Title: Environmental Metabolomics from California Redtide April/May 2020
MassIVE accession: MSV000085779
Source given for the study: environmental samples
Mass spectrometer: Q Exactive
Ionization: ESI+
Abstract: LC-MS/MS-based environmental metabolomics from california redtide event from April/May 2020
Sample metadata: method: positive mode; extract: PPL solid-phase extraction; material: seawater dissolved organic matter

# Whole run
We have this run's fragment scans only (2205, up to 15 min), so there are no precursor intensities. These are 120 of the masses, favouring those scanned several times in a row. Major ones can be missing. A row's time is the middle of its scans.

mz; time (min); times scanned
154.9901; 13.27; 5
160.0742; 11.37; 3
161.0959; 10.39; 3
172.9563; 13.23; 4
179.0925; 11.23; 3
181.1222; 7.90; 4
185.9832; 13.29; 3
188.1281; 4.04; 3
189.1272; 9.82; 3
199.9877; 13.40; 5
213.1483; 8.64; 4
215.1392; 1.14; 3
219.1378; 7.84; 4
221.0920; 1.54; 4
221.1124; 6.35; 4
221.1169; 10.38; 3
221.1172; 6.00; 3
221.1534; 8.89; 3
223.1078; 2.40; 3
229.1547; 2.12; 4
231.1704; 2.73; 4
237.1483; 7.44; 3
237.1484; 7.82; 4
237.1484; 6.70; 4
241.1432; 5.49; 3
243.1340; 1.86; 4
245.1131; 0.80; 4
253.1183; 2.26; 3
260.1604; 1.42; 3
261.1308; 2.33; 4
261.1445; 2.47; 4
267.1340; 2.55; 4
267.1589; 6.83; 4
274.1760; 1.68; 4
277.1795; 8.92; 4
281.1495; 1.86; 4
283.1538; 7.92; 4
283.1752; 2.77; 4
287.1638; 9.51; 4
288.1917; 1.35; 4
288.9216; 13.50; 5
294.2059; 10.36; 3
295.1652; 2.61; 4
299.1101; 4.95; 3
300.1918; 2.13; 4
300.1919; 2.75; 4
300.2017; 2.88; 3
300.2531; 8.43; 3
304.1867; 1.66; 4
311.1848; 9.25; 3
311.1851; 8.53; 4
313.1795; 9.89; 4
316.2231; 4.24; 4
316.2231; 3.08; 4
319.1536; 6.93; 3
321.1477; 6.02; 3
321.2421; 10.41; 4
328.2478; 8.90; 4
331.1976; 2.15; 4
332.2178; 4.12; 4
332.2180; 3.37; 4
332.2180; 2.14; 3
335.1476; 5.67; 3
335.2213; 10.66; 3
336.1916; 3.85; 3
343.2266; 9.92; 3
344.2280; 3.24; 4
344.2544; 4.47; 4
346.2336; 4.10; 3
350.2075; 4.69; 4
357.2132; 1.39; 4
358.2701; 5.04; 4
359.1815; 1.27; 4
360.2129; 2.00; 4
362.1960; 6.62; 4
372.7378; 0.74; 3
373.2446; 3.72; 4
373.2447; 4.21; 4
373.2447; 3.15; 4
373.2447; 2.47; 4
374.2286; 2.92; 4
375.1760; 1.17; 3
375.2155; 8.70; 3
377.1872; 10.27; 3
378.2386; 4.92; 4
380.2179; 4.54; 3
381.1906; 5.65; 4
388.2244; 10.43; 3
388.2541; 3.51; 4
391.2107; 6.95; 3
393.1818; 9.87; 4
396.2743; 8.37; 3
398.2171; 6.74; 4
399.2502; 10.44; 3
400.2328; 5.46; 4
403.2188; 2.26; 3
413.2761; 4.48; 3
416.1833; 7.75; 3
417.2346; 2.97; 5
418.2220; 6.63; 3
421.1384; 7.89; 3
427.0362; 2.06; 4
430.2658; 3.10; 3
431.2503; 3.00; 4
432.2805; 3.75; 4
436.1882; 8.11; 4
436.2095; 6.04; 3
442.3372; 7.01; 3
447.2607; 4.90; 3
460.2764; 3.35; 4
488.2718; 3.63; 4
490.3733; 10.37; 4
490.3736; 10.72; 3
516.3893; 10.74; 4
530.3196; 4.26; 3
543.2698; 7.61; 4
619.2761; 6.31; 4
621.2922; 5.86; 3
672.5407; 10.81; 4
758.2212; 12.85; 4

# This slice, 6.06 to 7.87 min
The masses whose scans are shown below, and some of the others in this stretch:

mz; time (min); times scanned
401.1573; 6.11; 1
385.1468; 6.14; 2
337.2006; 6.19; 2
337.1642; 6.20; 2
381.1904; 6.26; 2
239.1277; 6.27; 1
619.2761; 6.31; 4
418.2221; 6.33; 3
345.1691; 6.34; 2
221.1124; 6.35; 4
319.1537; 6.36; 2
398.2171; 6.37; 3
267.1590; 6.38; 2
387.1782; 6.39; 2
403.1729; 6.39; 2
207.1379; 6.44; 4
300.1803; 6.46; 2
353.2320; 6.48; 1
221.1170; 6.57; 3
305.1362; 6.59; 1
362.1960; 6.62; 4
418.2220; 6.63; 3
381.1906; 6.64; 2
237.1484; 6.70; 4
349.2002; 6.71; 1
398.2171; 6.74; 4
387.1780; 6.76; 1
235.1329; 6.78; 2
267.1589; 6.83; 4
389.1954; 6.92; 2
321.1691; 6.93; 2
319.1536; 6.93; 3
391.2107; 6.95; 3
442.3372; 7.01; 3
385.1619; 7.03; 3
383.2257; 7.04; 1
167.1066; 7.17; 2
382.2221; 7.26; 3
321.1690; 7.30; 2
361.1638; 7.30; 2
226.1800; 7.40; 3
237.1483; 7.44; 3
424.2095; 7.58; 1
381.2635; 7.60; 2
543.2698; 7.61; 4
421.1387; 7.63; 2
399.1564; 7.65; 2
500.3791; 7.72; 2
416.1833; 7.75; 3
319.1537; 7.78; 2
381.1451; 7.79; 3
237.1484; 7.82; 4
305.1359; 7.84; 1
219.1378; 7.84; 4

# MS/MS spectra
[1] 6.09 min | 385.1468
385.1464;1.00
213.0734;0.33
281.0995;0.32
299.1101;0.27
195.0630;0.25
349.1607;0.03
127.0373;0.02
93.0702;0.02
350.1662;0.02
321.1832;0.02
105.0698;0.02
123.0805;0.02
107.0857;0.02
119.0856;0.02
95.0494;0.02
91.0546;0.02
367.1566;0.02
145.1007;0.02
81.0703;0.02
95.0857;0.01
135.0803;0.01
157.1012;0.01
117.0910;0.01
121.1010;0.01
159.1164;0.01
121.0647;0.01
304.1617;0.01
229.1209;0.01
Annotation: C16H26NaO9+; most likely C16H26O9 as [M+Na]+. No structure assigned.
Peaks: m/z 81.0703 C6H9+ | m/z 91.0546 C7H7+ | m/z 93.0702 C7H9+ | m/z 95.0494 C6H7O+ | m/z 95.0857 C7H11+ | m/z 105.0698 C8H9+ | m/z 107.0857 C8H11+ | m/z 117.0910 C6H13O2+ | m/z 119.0856 C9H11+ | m/z 121.0647 C8H9O+ | m/z 121.1010 C9H13+ | m/z 123.0805 C8H11O+ | m/z 127.0373 C4H8NaO3+ | m/z 135.0803 C9H11O+ | m/z 145.1007 C11H13+ | m/z 157.1012 C12H13+ | m/z 159.1164 C12H15+ | m/z 195.0630 C8H12NaO4+ | m/z 213.0734 C8H14NaO5+ | m/z 281.0995 C12H18NaO6+ | m/z 299.1101 C12H20NaO7+ (C4H6O2 lost) | m/z 385.1464 C16H26NaO9+ precursor
Ranked candidates for C16H26O9 [M+Na]+: CC(O)CC(=O)OC(C)CC(=O)OC(C)CC(=O)OC(C)CC(=O)O, p=46% | CCC(O)C(=O)OC(CC)C(=O)OC(CC)C(=O)OC(CC)C(=O)O, p=4% | not listed, p=50%

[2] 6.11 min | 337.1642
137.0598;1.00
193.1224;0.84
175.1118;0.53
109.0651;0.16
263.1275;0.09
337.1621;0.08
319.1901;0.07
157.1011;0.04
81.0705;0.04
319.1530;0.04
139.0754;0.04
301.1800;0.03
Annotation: C18H25O6+; most likely C18H24O6 as [M+H]+. No structure assigned.
Peaks: m/z 81.0705 C6H9+ | m/z 109.0651 C7H9O+ | m/z 137.0598 C8H9O2+ | m/z 157.1011 C12H13+ | m/z 175.1118 C12H15O+ | m/z 193.1224 C12H17O2+ | m/z 263.1275 C15H19O4+ (C3H6O2 lost) | m/z 337.1621 C18H25O6+ precursor

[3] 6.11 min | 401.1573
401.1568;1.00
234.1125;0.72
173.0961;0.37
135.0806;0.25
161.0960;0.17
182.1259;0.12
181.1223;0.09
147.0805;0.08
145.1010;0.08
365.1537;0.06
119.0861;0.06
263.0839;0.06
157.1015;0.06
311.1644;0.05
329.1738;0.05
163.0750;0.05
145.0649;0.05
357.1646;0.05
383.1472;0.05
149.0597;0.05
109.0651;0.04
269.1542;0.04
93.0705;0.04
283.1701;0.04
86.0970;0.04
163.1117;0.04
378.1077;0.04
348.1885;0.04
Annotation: C20H26NaO7+; most likely C20H26O7 as [M+Na]+. No structure assigned. Another ion of the same compound would help confirm this.
Peaks: m/z 93.0705 C7H9+ | m/z 109.0651 C7H9O+ | m/z 119.0861 C9H11+ | m/z 135.0806 C9H11O+ | m/z 145.0649 C10H9O+ | m/z 145.1010 C11H13+ | m/z 147.0805 C10H11O+ | m/z 149.0597 C9H9O2+ | m/z 157.1015 C12H13+ | m/z 161.0960 C11H13O+ | m/z 163.0750 C10H11O2+ | m/z 163.1117 C11H15O+ | m/z 173.0961 C12H13O+ | m/z 181.1223 C11H17O2+ | m/z 269.1542 C18H21O2+ | m/z 283.1701 C19H23O2+ | m/z 329.1738 C18H26NaO4+ (C2O3 lost) | m/z 383.1472 C20H24NaO6+ (H2O lost) | m/z 401.1568 C20H26NaO7+ precursor

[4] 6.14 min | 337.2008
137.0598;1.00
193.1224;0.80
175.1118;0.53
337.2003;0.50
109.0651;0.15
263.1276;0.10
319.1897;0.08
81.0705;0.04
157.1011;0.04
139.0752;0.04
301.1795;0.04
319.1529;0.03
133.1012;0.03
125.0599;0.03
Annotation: Ion formula probably C19H29O5+.
Peaks: m/z 81.0705 C6H9+ | m/z 109.0651 C7H9O+ | m/z 137.0598 C8H9O2+ | m/z 175.1118 C12H15O+ | m/z 193.1224 C12H17O2+ | m/z 263.1276 C15H19O4+ (C4H10O lost) | m/z 319.1897 C19H27O4+ (H2O lost) | m/z 337.2003 C19H29O5+ precursor

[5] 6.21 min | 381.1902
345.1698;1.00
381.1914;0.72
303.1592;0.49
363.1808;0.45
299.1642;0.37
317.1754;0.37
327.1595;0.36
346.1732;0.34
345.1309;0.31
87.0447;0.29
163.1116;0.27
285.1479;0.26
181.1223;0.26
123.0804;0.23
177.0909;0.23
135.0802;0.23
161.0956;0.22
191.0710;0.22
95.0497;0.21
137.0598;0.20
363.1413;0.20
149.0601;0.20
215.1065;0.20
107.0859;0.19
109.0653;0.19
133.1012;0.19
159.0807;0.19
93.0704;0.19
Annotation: C20H29O7+; most likely C20H28O7 as [M+H]+. No structure assigned.
Peaks: m/z 87.0447 C4H7O2+ | m/z 93.0704 C7H9+ | m/z 95.0497 C6H7O+ | m/z 107.0859 C8H11+ | m/z 109.0653 C7H9O+ | m/z 123.0804 C8H11O+ | m/z 133.1012 C10H13+ | m/z 135.0802 C9H11O+ | m/z 137.0598 C8H9O2+ | m/z 149.0601 C9H9O2+ | m/z 159.0807 C11H11O+ | m/z 161.0956 C11H13O+ | m/z 163.1116 C11H15O+ | m/z 177.0909 C11H13O2+ | m/z 181.1223 C11H17O2+ | m/z 191.0710 C11H11O3+ | m/z 215.1065 C14H15O2+ | m/z 285.1479 C18H21O3+ | m/z 299.1642 C19H23O3+ | m/z 303.1592 C18H23O4+ (C2H6O3 lost) | m/z 317.1754 C19H25O4+ (CH2O2 + H2O lost) | m/z 327.1595 C20H23O4+ (3 H2O lost) | m/z 345.1698 C20H25O5+ (2 H2O lost) | m/z 363.1808 C20H27O6+ (H2O lost) | m/z 381.1914 C20H29O7+ precursor

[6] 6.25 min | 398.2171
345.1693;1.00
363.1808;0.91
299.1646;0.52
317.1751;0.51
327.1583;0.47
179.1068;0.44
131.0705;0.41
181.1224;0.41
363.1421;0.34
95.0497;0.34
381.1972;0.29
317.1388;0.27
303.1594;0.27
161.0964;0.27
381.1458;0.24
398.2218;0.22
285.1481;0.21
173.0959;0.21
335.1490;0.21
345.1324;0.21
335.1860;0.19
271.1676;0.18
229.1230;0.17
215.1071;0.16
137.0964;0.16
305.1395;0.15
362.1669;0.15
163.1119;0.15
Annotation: C20H32NO7+; most likely C20H28O7 as [M+NH4]+. No structure assigned.
Peaks: m/z 95.0497 C6H7O+ | m/z 131.0705 C6H11O3+ | m/z 137.0964 C9H13O+ | m/z 161.0964 C11H13O+ | m/z 163.1119 C11H15O+ | m/z 173.0959 C12H13O+ | m/z 179.1068 C11H15O2+ | m/z 181.1224 C11H17O2+ | m/z 215.1071 C14H15O2+ | m/z 285.1481 C18H21O3+ | m/z 299.1646 C19H23O3+ | m/z 303.1594 C18H23O4+ | m/z 305.1395 C17H21O5+ | m/z 317.1388 C18H21O5+ | m/z 317.1751 C19H25O4+ | m/z 335.1490 C18H23O6+ | m/z 335.1860 C19H27O5+ (CH5NO2 lost) | m/z 345.1693 C20H25O5+ (2 H2O + NH3 lost) | m/z 363.1808 C20H27O6+ (H2O + NH3 lost) | m/z 398.2218 C20H32NO7+ precursor

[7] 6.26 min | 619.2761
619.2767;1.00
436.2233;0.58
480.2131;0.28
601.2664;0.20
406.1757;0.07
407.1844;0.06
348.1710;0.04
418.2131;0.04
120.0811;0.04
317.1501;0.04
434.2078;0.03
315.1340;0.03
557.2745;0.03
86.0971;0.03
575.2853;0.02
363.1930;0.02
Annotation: C33H39N4O8+; most likely C33H38N4O8 as [M+H]+. No structure assigned. Likely class: Tetrapyrroles and derivatives.
Peaks: m/z 86.0971 C5H12N+ | m/z 120.0811 C8H10N+ | m/z 315.1340 C17H19N2O4+ | m/z 317.1501 C17H21N2O4+ | m/z 348.1710 C21H22N3O2+ | m/z 406.1757 C23H24N3O4+ | m/z 418.2131 C25H28N3O3+ | m/z 434.2078 C25H28N3O4+ | m/z 436.2233 C25H30N3O4+ | m/z 480.2131 C26H30N3O6+ | m/z 601.2664 C33H37N4O7+ (H2O lost) | m/z 619.2767 C33H39N4O8+ precursor

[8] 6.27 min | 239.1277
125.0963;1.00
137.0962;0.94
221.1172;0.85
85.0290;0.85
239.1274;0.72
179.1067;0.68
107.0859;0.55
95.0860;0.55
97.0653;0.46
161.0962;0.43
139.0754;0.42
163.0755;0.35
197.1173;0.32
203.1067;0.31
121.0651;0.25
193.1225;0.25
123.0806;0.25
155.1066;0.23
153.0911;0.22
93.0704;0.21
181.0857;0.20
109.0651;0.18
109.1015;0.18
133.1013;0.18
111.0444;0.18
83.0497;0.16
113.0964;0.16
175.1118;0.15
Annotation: C13H19O4+; most likely C13H18O4 as [M+H]+. No structure assigned.
Peaks: m/z 83.0497 C5H7O+ | m/z 85.0290 C4H5O2+ | m/z 93.0704 C7H9+ | m/z 95.0860 C7H11+ | m/z 97.0653 C6H9O+ | m/z 107.0859 C8H11+ | m/z 109.0651 C7H9O+ | m/z 109.1015 C8H13+ | m/z 111.0444 C6H7O2+ | m/z 113.0964 C7H13O+ | m/z 121.0651 C8H9O+ | m/z 123.0806 C8H11O+ | m/z 125.0963 C8H13O+ | m/z 133.1013 C10H13+ | m/z 137.0962 C9H13O+ | m/z 139.0754 C8H11O2+ | m/z 153.0911 C9H13O2+ (C4H6O2 lost) | m/z 155.1066 C9H15O2+ (C4H4O2 lost) | m/z 161.0962 C11H13O+ (C2H6O3 lost) | m/z 163.0755 C10H11O2+ (C3H8O2 lost) | m/z 175.1118 C12H15O+ (CH2O2 + H2O lost) | m/z 179.1067 C11H15O2+ (C2H4O2 lost) | m/z 181.0857 C10H13O3+ (C3H6O lost) | m/z 193.1225 C12H17O2+ (CH2O2 lost) | m/z 197.1173 C11H17O3+ (C2H2O lost) | m/z 203.1067 C13H15O2+ (2 H2O lost) | m/z 221.1172 C13H17O3+ (H2O lost) | m/z 239.1274 C13H19O4+ precursor

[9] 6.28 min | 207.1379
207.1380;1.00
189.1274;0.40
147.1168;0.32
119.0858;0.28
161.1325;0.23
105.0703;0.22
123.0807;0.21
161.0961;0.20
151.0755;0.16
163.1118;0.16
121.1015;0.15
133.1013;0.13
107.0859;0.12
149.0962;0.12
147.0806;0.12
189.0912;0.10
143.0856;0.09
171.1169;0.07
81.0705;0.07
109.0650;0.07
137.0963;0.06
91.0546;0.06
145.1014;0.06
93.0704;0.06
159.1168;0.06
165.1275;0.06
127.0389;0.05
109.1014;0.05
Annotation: Composition C13H19O2+; not identified further.
Peaks: m/z 81.0705 C6H9+ | m/z 91.0546 C7H7+ | m/z 93.0704 C7H9+ | m/z 105.0703 C8H9+ | m/z 107.0859 C8H11+ | m/z 109.0650 C7H9O+ (C6H10O lost) | m/z 109.1014 C8H13+ (C5H6O2 lost) | m/z 119.0858 C9H11+ (C4H8O2 lost) | m/z 121.1015 C9H13+ (C4H6O2 lost) | m/z 123.0807 C8H11O+ (C5H8O lost) | m/z 133.1013 C10H13+ (C3H6O2 lost) | m/z 137.0963 C9H13O+ (C4H6O lost) | m/z 143.0856 C11H11+ | m/z 145.1014 C11H13+ (C2H6O2 lost) | m/z 147.0806 C10H11O+ (C3H8O lost) | m/z 147.1168 C11H15+ (C2H4O2 lost) | m/z 149.0962 C10H13O+ (C3H6O lost) | m/z 151.0755 C9H11O2+ (C4H8 lost) | m/z 159.1168 C12H15+ (CH4O2 lost) | m/z 161.0961 C11H13O+ (C2H6O lost) | m/z 161.1325 C12H17+ (CH2O2 lost) | m/z 163.1118 C11H15O+ (C2H4O lost) | m/z 165.1275 C11H17O+ (C2H2O lost) | m/z 171.1169 C13H15+ (2 H2O lost) | m/z 189.1274 C13H17O+ (H2O lost) | m/z 207.1380 C13H19O2+ precursor

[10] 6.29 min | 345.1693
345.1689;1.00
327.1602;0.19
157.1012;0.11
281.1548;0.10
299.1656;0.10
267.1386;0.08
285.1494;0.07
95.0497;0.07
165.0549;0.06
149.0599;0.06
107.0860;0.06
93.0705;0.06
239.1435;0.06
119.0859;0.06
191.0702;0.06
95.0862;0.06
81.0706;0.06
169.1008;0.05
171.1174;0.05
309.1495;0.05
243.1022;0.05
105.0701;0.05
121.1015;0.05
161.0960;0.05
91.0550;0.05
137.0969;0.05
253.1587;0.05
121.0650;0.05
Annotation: Composition C20H25O5+; not identified further.
Peaks: m/z 81.0706 C6H9+ | m/z 91.0550 C7H7+ | m/z 93.0705 C7H9+ | m/z 95.0497 C6H7O+ | m/z 95.0862 C7H11+ | m/z 105.0701 C8H9+ | m/z 107.0860 C8H11+ | m/z 119.0859 C9H11+ | m/z 121.0650 C8H9O+ | m/z 121.1015 C9H13+ | m/z 137.0969 C9H13O+ | m/z 149.0599 C9H9O2+ | m/z 157.1012 C12H13+ | m/z 161.0960 C11H13O+ | m/z 165.0549 C9H9O3+ | m/z 169.1008 C13H13+ | m/z 171.1174 C13H15+ | m/z 191.0702 C11H11O3+ | m/z 239.1435 C17H19O+ | m/z 243.1022 C15H15O3+ | m/z 253.1587 C18H21O+ (C2H4O4 lost) | m/z 267.1386 C18H19O2+ (C2H6O3 lost) | m/z 281.1548 C19H21O2+ (CH2O2 + H2O lost) | m/z 285.1494 C18H21O3+ (C2H4O2 lost) | m/z 299.1656 C19H23O3+ (CH2O2 lost) | m/z 309.1495 C20H21O3+ (2 H2O lost) | m/z 327.1602 C20H23O4+ (H2O lost) | m/z 345.1689 C20H25O5+ precursor

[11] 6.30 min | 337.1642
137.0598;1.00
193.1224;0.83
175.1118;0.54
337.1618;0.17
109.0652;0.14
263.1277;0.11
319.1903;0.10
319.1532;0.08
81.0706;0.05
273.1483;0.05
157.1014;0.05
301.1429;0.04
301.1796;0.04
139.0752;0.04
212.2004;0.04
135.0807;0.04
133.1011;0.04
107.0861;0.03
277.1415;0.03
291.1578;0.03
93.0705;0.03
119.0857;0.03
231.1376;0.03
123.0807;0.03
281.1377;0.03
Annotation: C18H25O6+; most likely C18H24O6 as [M+H]+. No structure assigned.
Peaks: m/z 81.0706 C6H9+ | m/z 109.0652 C7H9O+ | m/z 137.0598 C8H9O2+ | m/z 139.0752 C8H11O2+ | m/z 157.1014 C12H13+ | m/z 175.1118 C12H15O+ | m/z 193.1224 C12H17O2+ | m/z 263.1277 C15H19O4+ (C3H6O2 lost) | m/z 273.1483 C17H21O3+ (CH2O2 + H2O lost) | m/z 301.1429 C18H21O4+ (2 H2O lost) | m/z 337.1618 C18H25O6+ precursor

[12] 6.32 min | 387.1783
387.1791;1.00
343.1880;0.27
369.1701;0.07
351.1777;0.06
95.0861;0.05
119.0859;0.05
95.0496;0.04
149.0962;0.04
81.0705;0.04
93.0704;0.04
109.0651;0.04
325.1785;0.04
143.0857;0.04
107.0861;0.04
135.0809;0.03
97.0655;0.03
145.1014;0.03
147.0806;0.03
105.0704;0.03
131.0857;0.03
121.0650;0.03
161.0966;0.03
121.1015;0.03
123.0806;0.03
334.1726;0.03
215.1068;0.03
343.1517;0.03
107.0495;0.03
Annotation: C20H28NaO6+; most likely C20H28O6 as [M+Na]+. No structure assigned.
Peaks: m/z 81.0705 C6H9+ | m/z 93.0704 C7H9+ | m/z 95.0496 C6H7O+ | m/z 95.0861 C7H11+ | m/z 97.0655 C6H9O+ | m/z 105.0704 C8H9+ | m/z 107.0495 C7H7O+ | m/z 107.0861 C8H11+ | m/z 109.0651 C7H9O+ | m/z 119.0859 C9H11+ | m/z 121.0650 C8H9O+ | m/z 121.1015 C9H13+ | m/z 123.0806 C8H11O+ | m/z 131.0857 C10H11+ | m/z 135.0809 C9H11O+ | m/z 143.0857 C11H11+ | m/z 145.1014 C11H13+ | m/z 147.0806 C10H11O+ | m/z 149.0962 C10H13O+ | m/z 161.0966 C11H13O+ | m/z 215.1068 C14H15O2+ | m/z 325.1785 C19H26NaO3+ (CH2O3 lost) | m/z 343.1517 C18H24NaO5+ (C2H4O lost) | m/z 343.1880 C19H28NaO4+ (CO2 lost) | m/z 387.1791 C20H28NaO6+ precursor

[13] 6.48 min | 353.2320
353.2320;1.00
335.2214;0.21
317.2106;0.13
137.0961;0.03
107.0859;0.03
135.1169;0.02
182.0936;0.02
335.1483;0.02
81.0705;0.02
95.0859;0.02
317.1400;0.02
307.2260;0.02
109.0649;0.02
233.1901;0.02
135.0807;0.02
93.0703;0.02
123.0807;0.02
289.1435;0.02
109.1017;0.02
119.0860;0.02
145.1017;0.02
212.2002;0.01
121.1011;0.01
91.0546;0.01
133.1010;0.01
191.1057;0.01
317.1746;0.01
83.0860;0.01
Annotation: Composition C20H33O5+; not identified further.
Peaks: m/z 81.0705 C6H9+ | m/z 83.0860 C6H11+ | m/z 91.0546 C7H7+ | m/z 93.0703 C7H9+ | m/z 95.0859 C7H11+ | m/z 107.0859 C8H11+ | m/z 109.0649 C7H9O+ | m/z 109.1017 C8H13+ | m/z 119.0860 C9H11+ | m/z 121.1011 C9H13+ | m/z 123.0807 C8H11O+ | m/z 133.1010 C10H13+ | m/z 135.0807 C9H11O+ | m/z 135.1169 C10H15+ | m/z 137.0961 C9H13O+ | m/z 145.1017 C11H13+ | m/z 182.0936 C10H14O3+• | m/z 233.1901 C16H25O+ | m/z 317.2106 C20H29O3+ (2 H2O lost) | m/z 335.2214 C20H31O4+ (H2O lost) | m/z 353.2320 C20H33O5+ precursor

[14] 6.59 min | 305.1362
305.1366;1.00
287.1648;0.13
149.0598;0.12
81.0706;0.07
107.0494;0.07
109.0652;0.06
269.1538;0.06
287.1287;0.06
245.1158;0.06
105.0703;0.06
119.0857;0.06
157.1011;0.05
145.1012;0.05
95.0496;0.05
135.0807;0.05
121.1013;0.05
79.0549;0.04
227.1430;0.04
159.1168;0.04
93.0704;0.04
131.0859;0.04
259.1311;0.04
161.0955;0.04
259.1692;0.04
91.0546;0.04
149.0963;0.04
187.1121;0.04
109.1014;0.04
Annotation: Ion formula probably C15H22NaO5+.
Peaks: m/z 79.0549 C6H7+ | m/z 81.0706 C6H9+ | m/z 91.0546 C7H7+ | m/z 93.0704 C7H9+ | m/z 95.0496 C6H7O+ | m/z 105.0703 C8H9+ | m/z 107.0494 C7H7O+ | m/z 109.0652 C7H9O+ | m/z 109.1014 C8H13+ | m/z 119.0857 C9H11+ | m/z 121.1013 C9H13+ | m/z 131.0859 C10H11+ | m/z 135.0807 C9H11O+ | m/z 145.1012 C11H13+ | m/z 149.0598 C9H9O2+ | m/z 149.0963 C10H13O+ | m/z 157.1011 C12H13+ | m/z 159.1168 C12H15+ | m/z 161.0955 C11H13O+ | m/z 187.1121 C13H15O+ | m/z 245.1158 C13H18NaO3+ (C2H4O2 lost) | m/z 259.1311 C14H20NaO3+ (CH2O2 lost) | m/z 305.1366 C15H22NaO5+ precursor

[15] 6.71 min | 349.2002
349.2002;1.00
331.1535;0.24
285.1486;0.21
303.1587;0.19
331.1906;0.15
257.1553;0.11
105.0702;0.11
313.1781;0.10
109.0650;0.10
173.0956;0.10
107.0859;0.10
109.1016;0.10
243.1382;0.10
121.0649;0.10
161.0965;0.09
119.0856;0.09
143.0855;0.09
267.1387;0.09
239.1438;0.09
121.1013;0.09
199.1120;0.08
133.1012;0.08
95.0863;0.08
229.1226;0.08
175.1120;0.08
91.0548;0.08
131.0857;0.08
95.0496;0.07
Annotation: C20H29O5+; most likely C20H28O5 as [M+H]+. No structure assigned.
Peaks: m/z 91.0548 C7H7+ | m/z 95.0496 C6H7O+ | m/z 95.0863 C7H11+ | m/z 105.0702 C8H9+ | m/z 107.0859 C8H11+ | m/z 109.0650 C7H9O+ | m/z 109.1016 C8H13+ | m/z 119.0856 C9H11+ | m/z 121.0649 C8H9O+ | m/z 121.1013 C9H13+ | m/z 131.0857 C10H11+ | m/z 133.1012 C10H13+ | m/z 143.0855 C11H11+ | m/z 161.0965 C11H13O+ | m/z 173.0956 C12H13O+ | m/z 175.1120 C12H15O+ | m/z 199.1120 C14H15O+ | m/z 229.1226 C15H17O2+ | m/z 239.1438 C17H19O+ | m/z 243.1382 C16H19O2+ | m/z 267.1387 C18H19O2+ | m/z 285.1486 C18H21O3+ | m/z 303.1587 C18H23O4+ (C2H6O lost) | m/z 331.1906 C20H27O4+ (H2O lost) | m/z 349.2002 C20H29O5+ precursor

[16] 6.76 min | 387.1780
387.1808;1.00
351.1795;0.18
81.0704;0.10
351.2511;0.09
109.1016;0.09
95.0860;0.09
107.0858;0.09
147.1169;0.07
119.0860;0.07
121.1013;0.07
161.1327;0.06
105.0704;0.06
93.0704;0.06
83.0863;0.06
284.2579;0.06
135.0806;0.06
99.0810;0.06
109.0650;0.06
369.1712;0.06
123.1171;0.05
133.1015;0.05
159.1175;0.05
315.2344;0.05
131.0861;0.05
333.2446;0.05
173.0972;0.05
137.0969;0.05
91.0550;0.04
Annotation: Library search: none. No confident formula. Fragments with one fitting formula: 161.1327 C12H17+, 159.1175 C12H15+, 147.1169 C11H15+, 137.0969 C9H13O+, 135.0806 C9H11O+, 133.1015 C10H13+, 131.0861 C10H11+, 123.1171 C9H15+, 121.1013 C9H13+, 119.0860 C9H11+, 109.1016 C8H13+, 109.0650 C7H9O+, 107.0858 C8H11+, 105.0704 C8H9+, 99.0810 C6H11O+, 95.0860 C7H11+, 93.0704 C7H9+, 91.0550 C7H7+, 83.0863 C6H11+, 81.0704 C6H9+. Often a marker: 91.0550 (benzyl or tropylium); isomers are possible.

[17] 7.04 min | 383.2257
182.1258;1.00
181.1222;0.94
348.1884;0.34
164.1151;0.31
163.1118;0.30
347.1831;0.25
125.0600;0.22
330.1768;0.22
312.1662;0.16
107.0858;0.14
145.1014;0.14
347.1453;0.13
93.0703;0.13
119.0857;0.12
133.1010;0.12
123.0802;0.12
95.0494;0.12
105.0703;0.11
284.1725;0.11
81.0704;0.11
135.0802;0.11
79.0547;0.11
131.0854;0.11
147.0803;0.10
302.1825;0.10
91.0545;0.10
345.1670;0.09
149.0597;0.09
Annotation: Ion formula probably C20H32NO6+. The selected precursor is its M+1 isotope peak.

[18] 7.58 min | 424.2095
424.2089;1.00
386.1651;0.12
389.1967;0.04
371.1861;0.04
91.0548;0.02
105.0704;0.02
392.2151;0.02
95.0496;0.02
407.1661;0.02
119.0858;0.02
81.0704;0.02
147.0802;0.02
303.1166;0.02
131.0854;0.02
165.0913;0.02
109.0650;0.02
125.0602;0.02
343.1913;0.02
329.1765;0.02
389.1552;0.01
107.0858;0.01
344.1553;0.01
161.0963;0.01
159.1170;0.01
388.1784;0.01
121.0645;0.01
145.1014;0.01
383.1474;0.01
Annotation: Composition C23H31NNaO5+; not identified further. Another ion of the same compound would help confirm this.
Peaks: m/z 81.0704 C6H9+ | m/z 91.0548 C7H7+ | m/z 95.0496 C6H7O+ | m/z 105.0704 C8H9+ | m/z 107.0858 C8H11+ | m/z 109.0650 C7H9O+ | m/z 119.0858 C9H11+ | m/z 121.0645 C8H9O+ | m/z 125.0602 C7H9O2+ | m/z 131.0854 C10H11+ | m/z 145.1014 C11H13+ | m/z 147.0802 C10H11O+ | m/z 159.1170 C12H15+ | m/z 161.0963 C11H13O+ | m/z 165.0913 C10H13O2+ | m/z 329.1765 C20H25O4+ (C3H6NNaO lost) | m/z 343.1913 C21H27O4+ (C2H4NNaO lost) | m/z 371.1861 C22H27O5+ (CH4NNa lost) | m/z 424.2089 C23H31NNaO5+ precursor

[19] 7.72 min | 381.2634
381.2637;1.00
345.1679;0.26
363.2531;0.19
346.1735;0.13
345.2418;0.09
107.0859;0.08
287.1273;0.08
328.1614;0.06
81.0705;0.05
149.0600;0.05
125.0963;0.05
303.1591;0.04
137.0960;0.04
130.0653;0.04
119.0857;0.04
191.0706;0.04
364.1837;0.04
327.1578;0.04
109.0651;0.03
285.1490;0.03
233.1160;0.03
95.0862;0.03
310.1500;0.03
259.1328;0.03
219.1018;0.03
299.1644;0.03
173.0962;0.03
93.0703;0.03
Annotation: C22H37O5+; most likely C22H36O5 as [M+H]+. No structure assigned.

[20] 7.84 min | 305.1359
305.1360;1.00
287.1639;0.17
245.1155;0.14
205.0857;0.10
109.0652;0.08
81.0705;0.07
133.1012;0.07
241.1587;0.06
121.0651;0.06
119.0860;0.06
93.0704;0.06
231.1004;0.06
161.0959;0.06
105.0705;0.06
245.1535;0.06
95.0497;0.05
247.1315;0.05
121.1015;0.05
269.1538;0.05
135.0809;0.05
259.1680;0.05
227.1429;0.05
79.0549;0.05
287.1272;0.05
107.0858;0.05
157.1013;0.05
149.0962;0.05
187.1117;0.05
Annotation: C15H22NaO5+; most likely C15H22O5 as [M+Na]+. No structure assigned.
Peaks: m/z 79.0549 C6H7+ | m/z 81.0705 C6H9+ | m/z 93.0704 C7H9+ | m/z 95.0497 C6H7O+ | m/z 105.0705 C8H9+ | m/z 107.0858 C8H11+ | m/z 109.0652 C7H9O+ | m/z 119.0860 C9H11+ | m/z 121.0651 C8H9O+ | m/z 121.1015 C9H13+ | m/z 133.1012 C10H13+ | m/z 135.0809 C9H11O+ | m/z 149.0962 C10H13O+ | m/z 157.1013 C12H13+ | m/z 161.0959 C11H13O+ | m/z 187.1117 C13H15O+ | m/z 205.0857 C12H13O3+ | m/z 231.1004 C12H16NaO3+ (C3H6O2 lost) | m/z 245.1155 C13H18NaO3+ (C2H4O2 lost) | m/z 247.1315 C13H20NaO3+ (C2H2O2 lost) | m/z 305.1360 C15H22NaO5+ precursor

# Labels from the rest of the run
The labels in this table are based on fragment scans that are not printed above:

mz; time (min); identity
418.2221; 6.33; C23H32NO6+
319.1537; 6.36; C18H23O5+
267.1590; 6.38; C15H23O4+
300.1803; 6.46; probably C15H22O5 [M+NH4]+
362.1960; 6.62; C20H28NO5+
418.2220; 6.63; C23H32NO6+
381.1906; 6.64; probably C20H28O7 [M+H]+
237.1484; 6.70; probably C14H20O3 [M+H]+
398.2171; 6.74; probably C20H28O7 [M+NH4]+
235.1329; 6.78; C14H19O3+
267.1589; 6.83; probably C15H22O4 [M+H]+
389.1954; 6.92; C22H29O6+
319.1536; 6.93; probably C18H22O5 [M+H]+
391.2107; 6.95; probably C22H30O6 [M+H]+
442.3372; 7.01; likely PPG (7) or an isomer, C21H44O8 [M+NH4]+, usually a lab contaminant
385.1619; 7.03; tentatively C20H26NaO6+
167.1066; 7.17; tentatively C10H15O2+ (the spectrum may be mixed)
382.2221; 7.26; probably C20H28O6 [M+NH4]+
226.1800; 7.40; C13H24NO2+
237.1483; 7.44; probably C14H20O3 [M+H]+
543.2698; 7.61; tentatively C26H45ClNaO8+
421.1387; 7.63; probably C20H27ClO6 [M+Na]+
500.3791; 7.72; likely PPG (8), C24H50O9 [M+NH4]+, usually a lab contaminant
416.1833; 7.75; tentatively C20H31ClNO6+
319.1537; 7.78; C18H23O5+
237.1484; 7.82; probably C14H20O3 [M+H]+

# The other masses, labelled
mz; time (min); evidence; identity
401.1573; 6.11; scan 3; probably C20H26O7 [M+Na]+
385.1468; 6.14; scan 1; probably C16H26O9 [M+Na]+
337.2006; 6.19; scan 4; tentatively C19H29O5+
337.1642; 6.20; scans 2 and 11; probably C18H24O6 [M+H]+
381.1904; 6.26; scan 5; probably C20H28O7 [M+H]+
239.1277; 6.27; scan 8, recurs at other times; probably C13H18O4 [M+H]+ (perhaps background, or a peak's tail)
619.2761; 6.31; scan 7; probably C33H38N4O8 [M+H]+
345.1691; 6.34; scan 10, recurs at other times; C20H25O5+ (perhaps background, or a peak's tail)
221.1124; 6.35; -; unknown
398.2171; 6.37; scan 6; probably C20H28O7 [M+NH4]+
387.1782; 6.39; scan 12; probably C20H28O6 [M+Na]+
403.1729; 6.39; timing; probably [M+Na]+ of the molecule that gives 398.2171 (C20H28O7)
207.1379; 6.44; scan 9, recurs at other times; C13H19O2+ (perhaps background, or a peak's tail)
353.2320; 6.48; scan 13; C20H33O5+
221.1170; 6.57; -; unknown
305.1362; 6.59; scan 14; tentatively C15H22NaO5+
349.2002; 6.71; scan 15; probably C20H28O5 [M+H]+
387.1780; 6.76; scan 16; unknown
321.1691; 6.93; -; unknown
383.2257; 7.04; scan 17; perhaps an isotope peak of C20H32NO6+
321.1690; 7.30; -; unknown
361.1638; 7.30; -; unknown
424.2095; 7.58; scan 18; probably C23H31NNaO5+
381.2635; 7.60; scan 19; probably C22H36O5 [M+H]+
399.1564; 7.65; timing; probably [M+H]+ of the molecule that gives 421.1387 (C20H27ClO6)
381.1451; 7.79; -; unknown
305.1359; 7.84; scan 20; probably C15H22O5 [M+Na]+
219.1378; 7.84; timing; probably [M+H-H2O]+ of the molecule that gives 237.1484 (C14H20O3)

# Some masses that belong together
- At 6.37 min, 2 masses probably come from one molecule, C20H28O7: 398.2171 [M+NH4]+ and 403.1729 [M+Na]+.
- At 7.63 min, 2 masses probably come from one molecule, C20H27ClO6: 421.1387 [M+Na]+ and 399.1564 [M+H]+.
- At 7.82 min, 2 masses probably come from one molecule, C14H20O3: 237.1484 [M+H]+ and 219.1378 [M+H-H2O]+.